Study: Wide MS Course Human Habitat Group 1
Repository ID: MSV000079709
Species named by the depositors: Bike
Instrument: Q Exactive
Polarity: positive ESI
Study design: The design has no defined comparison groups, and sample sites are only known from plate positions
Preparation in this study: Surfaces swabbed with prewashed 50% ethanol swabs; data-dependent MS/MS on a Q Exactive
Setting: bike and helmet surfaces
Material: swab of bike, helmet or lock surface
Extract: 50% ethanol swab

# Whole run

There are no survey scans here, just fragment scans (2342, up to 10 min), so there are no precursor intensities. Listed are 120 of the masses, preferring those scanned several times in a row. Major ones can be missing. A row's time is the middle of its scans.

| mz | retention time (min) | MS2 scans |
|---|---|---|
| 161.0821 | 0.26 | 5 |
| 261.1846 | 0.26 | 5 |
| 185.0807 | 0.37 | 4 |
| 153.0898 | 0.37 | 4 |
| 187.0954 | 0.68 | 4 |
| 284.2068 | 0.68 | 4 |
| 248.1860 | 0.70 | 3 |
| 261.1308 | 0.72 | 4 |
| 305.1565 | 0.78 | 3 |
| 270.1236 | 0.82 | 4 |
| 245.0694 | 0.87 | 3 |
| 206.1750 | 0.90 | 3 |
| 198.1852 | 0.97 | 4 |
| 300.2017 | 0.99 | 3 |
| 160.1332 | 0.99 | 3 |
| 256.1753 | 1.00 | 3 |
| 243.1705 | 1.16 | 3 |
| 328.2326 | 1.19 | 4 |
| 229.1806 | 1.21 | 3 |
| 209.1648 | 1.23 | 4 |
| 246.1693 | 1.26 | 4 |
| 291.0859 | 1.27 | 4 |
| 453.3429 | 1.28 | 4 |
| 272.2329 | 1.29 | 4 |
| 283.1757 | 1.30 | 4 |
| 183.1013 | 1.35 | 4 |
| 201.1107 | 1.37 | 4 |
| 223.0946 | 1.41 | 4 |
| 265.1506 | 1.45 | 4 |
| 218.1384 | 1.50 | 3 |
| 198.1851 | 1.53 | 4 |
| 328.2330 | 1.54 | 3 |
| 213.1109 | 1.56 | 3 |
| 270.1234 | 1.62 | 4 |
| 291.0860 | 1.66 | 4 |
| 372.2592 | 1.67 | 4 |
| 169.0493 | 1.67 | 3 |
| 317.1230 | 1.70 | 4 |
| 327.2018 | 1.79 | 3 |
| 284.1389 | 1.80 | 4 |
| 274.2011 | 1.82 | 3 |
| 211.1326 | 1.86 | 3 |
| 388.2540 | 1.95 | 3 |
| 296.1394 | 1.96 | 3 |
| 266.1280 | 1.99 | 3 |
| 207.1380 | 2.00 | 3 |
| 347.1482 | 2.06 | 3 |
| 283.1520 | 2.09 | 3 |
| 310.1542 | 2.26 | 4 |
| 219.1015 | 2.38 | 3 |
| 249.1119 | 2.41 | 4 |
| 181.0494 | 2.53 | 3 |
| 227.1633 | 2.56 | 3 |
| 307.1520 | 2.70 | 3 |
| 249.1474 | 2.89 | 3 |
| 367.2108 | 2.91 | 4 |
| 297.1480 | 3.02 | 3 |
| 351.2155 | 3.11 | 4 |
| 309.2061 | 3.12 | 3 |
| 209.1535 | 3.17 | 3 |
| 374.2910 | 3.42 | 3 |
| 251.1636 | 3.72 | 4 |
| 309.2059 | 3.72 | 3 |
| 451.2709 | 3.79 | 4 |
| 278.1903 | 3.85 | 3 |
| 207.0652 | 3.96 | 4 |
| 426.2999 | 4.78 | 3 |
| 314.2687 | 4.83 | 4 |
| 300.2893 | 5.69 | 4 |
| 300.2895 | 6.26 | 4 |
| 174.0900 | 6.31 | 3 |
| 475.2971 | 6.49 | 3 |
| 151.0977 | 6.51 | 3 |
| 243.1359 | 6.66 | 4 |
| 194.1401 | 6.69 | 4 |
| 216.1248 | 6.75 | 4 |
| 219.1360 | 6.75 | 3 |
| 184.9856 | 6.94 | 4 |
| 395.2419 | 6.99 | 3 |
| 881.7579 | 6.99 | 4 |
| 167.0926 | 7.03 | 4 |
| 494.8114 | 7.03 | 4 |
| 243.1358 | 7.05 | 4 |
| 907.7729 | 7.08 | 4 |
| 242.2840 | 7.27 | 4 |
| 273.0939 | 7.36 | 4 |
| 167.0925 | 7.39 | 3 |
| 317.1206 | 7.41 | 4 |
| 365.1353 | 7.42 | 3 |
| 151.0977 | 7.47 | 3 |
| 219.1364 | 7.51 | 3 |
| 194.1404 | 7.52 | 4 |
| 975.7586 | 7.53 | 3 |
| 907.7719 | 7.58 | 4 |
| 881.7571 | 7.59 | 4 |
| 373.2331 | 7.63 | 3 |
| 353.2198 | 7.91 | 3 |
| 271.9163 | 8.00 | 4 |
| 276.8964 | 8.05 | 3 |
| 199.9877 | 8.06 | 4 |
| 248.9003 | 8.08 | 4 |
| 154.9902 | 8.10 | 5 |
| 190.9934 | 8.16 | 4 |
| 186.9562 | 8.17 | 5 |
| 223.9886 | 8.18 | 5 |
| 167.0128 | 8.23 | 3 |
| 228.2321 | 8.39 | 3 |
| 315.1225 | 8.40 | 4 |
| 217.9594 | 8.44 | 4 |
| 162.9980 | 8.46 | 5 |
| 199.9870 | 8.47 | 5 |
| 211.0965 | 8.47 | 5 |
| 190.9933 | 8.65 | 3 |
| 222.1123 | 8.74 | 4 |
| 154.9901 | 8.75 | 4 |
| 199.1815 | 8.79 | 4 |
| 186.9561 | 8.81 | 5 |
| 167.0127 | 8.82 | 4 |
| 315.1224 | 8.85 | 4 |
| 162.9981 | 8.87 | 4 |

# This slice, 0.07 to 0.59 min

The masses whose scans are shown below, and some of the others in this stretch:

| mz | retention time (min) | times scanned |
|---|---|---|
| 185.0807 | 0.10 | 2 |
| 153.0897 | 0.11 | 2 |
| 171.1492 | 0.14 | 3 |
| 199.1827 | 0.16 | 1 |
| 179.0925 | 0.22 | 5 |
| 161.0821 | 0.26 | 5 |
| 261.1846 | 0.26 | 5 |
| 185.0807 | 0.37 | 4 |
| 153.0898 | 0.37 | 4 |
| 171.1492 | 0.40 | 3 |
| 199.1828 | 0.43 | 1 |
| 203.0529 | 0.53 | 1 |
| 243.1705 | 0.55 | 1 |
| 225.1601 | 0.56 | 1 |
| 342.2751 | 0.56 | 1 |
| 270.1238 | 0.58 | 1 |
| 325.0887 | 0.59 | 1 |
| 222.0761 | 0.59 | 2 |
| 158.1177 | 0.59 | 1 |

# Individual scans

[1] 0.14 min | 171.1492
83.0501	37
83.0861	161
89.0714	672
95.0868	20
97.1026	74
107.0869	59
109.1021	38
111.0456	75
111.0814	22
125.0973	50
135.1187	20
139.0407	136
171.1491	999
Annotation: C9H19N2O+; most likely C9H18N2O as [M+H]+. No structure assigned.
Structure candidates for C9H18N2O [M+H]+, most likely first: 25% 3-Cyclohexyl-1,1-dimethylurea, CN(C)C(=O)NC1CCCCC1; 5% 1-Cyclohexyl-3-ethylurea, CCNC(=O)NC1CCCCC1; 70% none of these
Fragment ions: 171.1491 precursor; 109.1021 C8H13+ (loss of CH6N2O); 89.0714 C3H9N2O+ (loss of C6H10); 83.0861 C6H11+ (loss of C3H8N2O); 83.0501 C5H7O+ (loss of C4H12N2)

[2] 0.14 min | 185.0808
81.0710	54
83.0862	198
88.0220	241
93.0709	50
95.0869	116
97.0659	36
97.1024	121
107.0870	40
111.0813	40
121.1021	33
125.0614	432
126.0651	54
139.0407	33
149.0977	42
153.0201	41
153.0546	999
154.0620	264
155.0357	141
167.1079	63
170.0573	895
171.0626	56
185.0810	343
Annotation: C9H13O4+; most likely C9H12O4 as [M+H]+. No structure assigned. Likely class: Phenols.
Fragment ions: 185.0810 precursor; 170.0573 C8H10O4+•; 154.0620 C8H10O3+•; 153.0546 C8H9O3+ (loss of CH4O); 93.0709 C7H9+ (loss of C2H4O4); 83.0862 C6H11+

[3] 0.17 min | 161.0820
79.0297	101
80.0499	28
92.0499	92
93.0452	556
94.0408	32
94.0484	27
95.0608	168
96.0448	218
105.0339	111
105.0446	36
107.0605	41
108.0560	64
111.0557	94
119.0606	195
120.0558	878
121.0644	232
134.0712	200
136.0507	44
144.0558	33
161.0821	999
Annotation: Composition C8H9N4+; not identified further.
Fragment ions: 161.0821 precursor; 134.0712 C7H8N3+ (loss of HCN); 121.0644 C6H7N3+•; 120.0558 C6H6N3+ (loss of C2H3N); 119.0606 C7H7N2+ (loss of CH2N2); 108.0560 C5H6N3+ (loss of C3H3N); 107.0605 C6H7N2+ (loss of C2H2N2); 105.0446 C6H5N2+ (loss of C2H4N2); 95.0608 C5H7N2+ (loss of C3H2N2); 93.0452 C5H5N2+ (loss of C3H4N2); 92.0499 C6H6N+ (loss of C2H3N3); 79.0297 C4H3N2+ (loss of C4H6N2)

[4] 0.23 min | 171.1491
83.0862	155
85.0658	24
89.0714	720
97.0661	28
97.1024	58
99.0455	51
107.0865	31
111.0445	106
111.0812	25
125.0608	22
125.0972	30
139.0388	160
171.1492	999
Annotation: C9H19N2O+; most likely C9H18N2O as [M+H]+. No structure assigned.
Structure candidates for C9H18N2O [M+H]+, most likely first: 25% 3-Cyclohexyl-1,1-dimethylurea, CN(C)C(=O)NC1CCCCC1; 5% 1-Cyclohexyl-3-ethylurea, CCNC(=O)NC1CCCCC1; 70% none of these
Fragment ions: 171.1492 precursor; 107.0865 C8H11+; 89.0714 C3H9N2O+ (loss of C6H10); 83.0862 C6H11+ (loss of C3H8N2O)

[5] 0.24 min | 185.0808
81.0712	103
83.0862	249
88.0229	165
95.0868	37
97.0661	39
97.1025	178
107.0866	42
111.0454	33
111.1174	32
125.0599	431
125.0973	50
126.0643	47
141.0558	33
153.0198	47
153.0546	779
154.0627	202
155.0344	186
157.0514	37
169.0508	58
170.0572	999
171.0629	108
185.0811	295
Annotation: C9H13O4+; most likely C9H12O4 as [M+H]+. No structure assigned. Likely class: Phenols.
Fragment ions: 185.0811 precursor; 170.0572 C8H10O4+•; 155.0344 C7H7O4+ (loss of C2H6); 154.0627 C8H10O3+•; 153.0546 C8H9O3+ (loss of CH4O); 125.0599 C7H9O2+ (loss of C2H4O2); 107.0866 C8H11+ (loss of CH2O4); 83.0862 C6H11+

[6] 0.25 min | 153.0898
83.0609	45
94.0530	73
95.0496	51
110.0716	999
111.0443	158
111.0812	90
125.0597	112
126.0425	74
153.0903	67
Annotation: C9H13O2+; most likely C9H12O2 as [M+H]+. No structure assigned.

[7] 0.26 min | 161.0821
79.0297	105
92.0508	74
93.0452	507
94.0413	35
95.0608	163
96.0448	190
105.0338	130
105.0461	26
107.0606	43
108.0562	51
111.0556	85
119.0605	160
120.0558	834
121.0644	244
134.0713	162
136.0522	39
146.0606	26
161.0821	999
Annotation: Composition C8H9N4+; not identified further.
Fragment ions: 161.0821 precursor; 134.0713 C7H8N3+ (loss of HCN); 121.0644 C6H7N3+•; 120.0558 C6H6N3+ (loss of C2H3N); 119.0605 C7H7N2+ (loss of CH2N2); 108.0562 C5H6N3+ (loss of C3H3N); 107.0606 C6H7N2+ (loss of C2H2N2); 95.0608 C5H7N2+ (loss of C3H2N2); 93.0452 C5H5N2+ (loss of C3H4N2); 79.0297 C4H3N2+ (loss of C4H6N2)

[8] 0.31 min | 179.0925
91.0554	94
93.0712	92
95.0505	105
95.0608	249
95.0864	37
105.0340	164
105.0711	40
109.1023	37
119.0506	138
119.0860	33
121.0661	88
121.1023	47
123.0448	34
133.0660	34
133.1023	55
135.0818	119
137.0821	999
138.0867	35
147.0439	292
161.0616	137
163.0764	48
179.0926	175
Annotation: Tentative composition C8H11N4O+. A better scan would help confirm this.
Fragment ions: 179.0926 precursor; 137.0821 C6H9N4+ (loss of C2H2O); 95.0608 C5H7N2+ (loss of C3H4N2O)

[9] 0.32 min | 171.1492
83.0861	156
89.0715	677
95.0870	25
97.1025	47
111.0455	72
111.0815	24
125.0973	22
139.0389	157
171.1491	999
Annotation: C9H19N2O+; most likely C9H18N2O as [M+H]+. No structure assigned.
Structure candidates for C9H18N2O [M+H]+, most likely first: 25% 3-Cyclohexyl-1,1-dimethylurea, CN(C)C(=O)NC1CCCCC1; 5% 1-Cyclohexyl-3-ethylurea, CCNC(=O)NC1CCCCC1; 70% none of these
Fragment ions: 171.1491 precursor; 89.0715 C3H9N2O+ (loss of C6H10); 83.0861 C6H11+ (loss of C3H8N2O)

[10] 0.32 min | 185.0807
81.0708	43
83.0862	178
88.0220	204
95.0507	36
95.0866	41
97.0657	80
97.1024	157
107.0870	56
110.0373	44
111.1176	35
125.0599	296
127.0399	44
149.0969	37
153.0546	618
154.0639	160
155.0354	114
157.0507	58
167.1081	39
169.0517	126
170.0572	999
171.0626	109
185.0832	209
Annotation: C9H13O4+; most likely C9H12O4 as [M+H]+. No structure assigned. Likely class: Phenols.
Fragment ions: 170.0572 C8H10O4+•; 153.0546 C8H9O3+ (loss of CH4O); 127.0399 C6H7O3+ (loss of C3H6O); 125.0599 C7H9O2+ (loss of C2H4O2); 97.0657 C6H9O+ (loss of C3H4O3); 95.0866 C7H11+ (loss of C2H2O4); 83.0862 C6H11+; 81.0708 C6H9+

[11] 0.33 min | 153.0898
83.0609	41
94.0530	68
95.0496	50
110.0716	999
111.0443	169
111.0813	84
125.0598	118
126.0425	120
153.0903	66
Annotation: C9H13O2+; most likely C9H12O2 as [M+H]+. No structure assigned.

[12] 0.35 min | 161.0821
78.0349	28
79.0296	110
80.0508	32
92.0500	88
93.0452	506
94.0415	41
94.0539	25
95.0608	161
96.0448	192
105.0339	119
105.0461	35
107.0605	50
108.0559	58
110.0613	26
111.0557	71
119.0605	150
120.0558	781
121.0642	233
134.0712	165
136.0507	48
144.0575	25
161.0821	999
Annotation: Composition C8H9N4+; not identified further.
Fragment ions: 161.0821 precursor; 134.0712 C7H8N3+ (loss of HCN); 121.0642 C6H7N3+•; 120.0558 C6H6N3+ (loss of C2H3N); 119.0605 C7H7N2+ (loss of CH2N2); 108.0559 C5H6N3+ (loss of C3H3N); 107.0605 C6H7N2+ (loss of C2H2N2); 95.0608 C5H7N2+ (loss of C3H2N2); 93.0452 C5H5N2+ (loss of C3H4N2); 92.0500 C6H6N+ (loss of C2H3N3); 79.0296 C4H3N2+ (loss of C4H6N2)

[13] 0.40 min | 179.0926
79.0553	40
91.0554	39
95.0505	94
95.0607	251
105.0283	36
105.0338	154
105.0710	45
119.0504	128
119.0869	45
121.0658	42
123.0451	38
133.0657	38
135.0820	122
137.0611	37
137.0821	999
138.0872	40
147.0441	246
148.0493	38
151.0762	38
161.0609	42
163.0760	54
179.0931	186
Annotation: Composition C8H11N4O+; not identified further. This ion alone may not settle the call.
Fragment ions: 179.0931 precursor; 137.0821 C6H9N4+ (loss of C2H2O); 95.0607 C5H7N2+ (loss of C3H4N2O)

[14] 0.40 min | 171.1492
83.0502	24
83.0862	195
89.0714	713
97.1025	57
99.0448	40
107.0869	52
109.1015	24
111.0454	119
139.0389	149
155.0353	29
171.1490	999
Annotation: C9H19N2O+; most likely C9H18N2O as [M+H]+. No structure assigned.
Structure candidates for C9H18N2O [M+H]+, most likely first: 25% 3-Cyclohexyl-1,1-dimethylurea, CN(C)C(=O)NC1CCCCC1; 5% 1-Cyclohexyl-3-ethylurea, CCNC(=O)NC1CCCCC1; 70% none of these
Fragment ions: 171.1490 precursor; 89.0714 C3H9N2O+ (loss of C6H10); 83.0862 C6H11+ (loss of C3H8N2O)

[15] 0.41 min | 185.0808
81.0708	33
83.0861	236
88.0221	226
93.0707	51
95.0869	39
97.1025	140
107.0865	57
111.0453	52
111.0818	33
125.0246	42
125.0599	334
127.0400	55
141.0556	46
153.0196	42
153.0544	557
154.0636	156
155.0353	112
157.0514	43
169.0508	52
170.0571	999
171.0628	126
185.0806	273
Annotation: C9H13O4+; most likely C9H12O4 as [M+H]+. No structure assigned. Likely class: Phenols.
Fragment ions: 185.0806 precursor; 170.0571 C8H10O4+•; 153.0544 C8H9O3+ (loss of CH4O); 141.0556 C7H9O3+ (loss of C2H4O); 127.0400 C6H7O3+ (loss of C3H6O); 125.0599 C7H9O2+ (loss of C2H4O2); 107.0865 C8H11+ (loss of CH2O4); 93.0707 C7H9+ (loss of C2H4O4); 83.0861 C6H11+

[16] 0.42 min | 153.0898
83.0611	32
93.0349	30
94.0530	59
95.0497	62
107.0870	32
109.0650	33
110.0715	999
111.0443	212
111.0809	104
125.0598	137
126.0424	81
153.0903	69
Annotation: C9H13O2+; most likely C9H12O2 as [M+H]+. No structure assigned.

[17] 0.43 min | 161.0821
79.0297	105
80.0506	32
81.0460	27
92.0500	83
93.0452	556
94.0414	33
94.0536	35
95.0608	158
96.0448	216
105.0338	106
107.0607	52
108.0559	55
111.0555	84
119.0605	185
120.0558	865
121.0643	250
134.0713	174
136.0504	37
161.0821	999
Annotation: Composition C8H9N4+; not identified further.
Fragment ions: 161.0821 precursor; 134.0713 C7H8N3+ (loss of HCN); 121.0643 C6H7N3+•; 120.0558 C6H6N3+ (loss of C2H3N); 119.0605 C7H7N2+ (loss of CH2N2); 108.0559 C5H6N3+ (loss of C3H3N); 107.0607 C6H7N2+ (loss of C2H2N2); 95.0608 C5H7N2+ (loss of C3H2N2); 93.0452 C5H5N2+ (loss of C3H4N2); 92.0500 C6H6N+ (loss of C2H3N3); 79.0297 C4H3N2+ (loss of C4H6N2)

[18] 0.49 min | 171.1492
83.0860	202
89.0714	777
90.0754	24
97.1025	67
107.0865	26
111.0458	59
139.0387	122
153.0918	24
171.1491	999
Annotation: C9H19N2O+; most likely C9H18N2O as [M+H]+. No structure assigned.
Structure candidates for C9H18N2O [M+H]+, most likely first: 25% 3-Cyclohexyl-1,1-dimethylurea, CN(C)C(=O)NC1CCCCC1; 5% 1-Cyclohexyl-3-ethylurea, CCNC(=O)NC1CCCCC1; 70% none of these
Fragment ions: 171.1491 precursor; 89.0714 C3H9N2O+ (loss of C6H10); 83.0860 C6H11+ (loss of C3H8N2O)

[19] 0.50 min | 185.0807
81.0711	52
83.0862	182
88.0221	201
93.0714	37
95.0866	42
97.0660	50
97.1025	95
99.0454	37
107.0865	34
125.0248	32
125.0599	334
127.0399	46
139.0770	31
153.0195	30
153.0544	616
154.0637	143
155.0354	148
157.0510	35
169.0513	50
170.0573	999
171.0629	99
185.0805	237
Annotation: C9H13O4+; most likely C9H12O4 as [M+H]+. No structure assigned. Likely class: Phenols.
Fragment ions: 185.0805 precursor; 170.0573 C8H10O4+•; 153.0544 C8H9O3+ (loss of CH4O); 127.0399 C6H7O3+ (loss of C3H6O); 125.0599 C7H9O2+ (loss of C2H4O2); 95.0866 C7H11+ (loss of C2H2O4); 83.0862 C6H11+

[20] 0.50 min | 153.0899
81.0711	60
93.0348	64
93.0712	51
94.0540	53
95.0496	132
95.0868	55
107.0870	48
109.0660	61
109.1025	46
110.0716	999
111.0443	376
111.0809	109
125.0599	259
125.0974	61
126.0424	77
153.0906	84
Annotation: C9H13O2+; most likely C9H12O2 as [M+H]+. No structure assigned.

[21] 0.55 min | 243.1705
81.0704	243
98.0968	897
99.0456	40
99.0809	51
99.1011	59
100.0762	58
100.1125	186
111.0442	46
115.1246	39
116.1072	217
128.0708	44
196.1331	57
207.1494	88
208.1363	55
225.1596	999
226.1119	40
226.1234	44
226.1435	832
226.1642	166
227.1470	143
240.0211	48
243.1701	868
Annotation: Composition C12H23N2O3+; not identified further.
Fragment ions: 243.1701 precursor; 226.1435 C12H20NO3+ (loss of NH3); 225.1596 C12H21N2O2+ (loss of H2O); 207.1494 C12H19N2O+ (loss of 2 H2O); 196.1331 C11H18NO2+ (loss of CH5NO); 128.0708 C6H10NO2+; 116.1072 C6H14NO+; 111.0442 C6H7O2+; 100.1125 C6H14N+; 100.0762 C5H10NO+; 99.0809 C6H11O+; 98.0968 C6H12N+; 81.0704 C6H9+

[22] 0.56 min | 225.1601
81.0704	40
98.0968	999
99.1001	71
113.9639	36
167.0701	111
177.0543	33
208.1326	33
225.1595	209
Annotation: Composition C12H21N2O2+; not identified further.
Fragment ions: 225.1595 precursor; 98.0968 C6H12N+

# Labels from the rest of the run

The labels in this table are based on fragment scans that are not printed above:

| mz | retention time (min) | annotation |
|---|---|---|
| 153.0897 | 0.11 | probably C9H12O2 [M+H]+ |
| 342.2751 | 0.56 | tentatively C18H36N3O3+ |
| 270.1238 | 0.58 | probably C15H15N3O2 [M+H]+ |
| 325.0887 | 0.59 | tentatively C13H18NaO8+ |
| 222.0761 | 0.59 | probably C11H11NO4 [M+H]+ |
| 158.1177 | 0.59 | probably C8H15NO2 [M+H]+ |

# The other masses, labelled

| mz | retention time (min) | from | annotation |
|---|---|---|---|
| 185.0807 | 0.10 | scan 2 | probably C9H12O4 [M+H]+ |
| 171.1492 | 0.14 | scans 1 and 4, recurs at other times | probably C9H18N2O [M+H]+ (perhaps background, or a peak's tail) |
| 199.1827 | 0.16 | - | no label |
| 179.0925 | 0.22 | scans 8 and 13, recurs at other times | tentatively C8H11N4O+ (perhaps background, or a peak's tail) |
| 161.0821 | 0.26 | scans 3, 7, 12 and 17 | C8H9N4+ |
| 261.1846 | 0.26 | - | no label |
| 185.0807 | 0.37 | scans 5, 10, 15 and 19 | probably C9H12O4 [M+H]+ |
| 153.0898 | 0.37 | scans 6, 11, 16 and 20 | probably C9H12O2 [M+H]+ |
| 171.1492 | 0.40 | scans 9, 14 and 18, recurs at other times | probably C9H18N2O [M+H]+ (perhaps background, or a peak's tail) |
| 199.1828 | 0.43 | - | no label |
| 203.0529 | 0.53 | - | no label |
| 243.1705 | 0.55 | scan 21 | C12H23N2O3+ |
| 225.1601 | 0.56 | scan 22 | C12H21N2O2+ |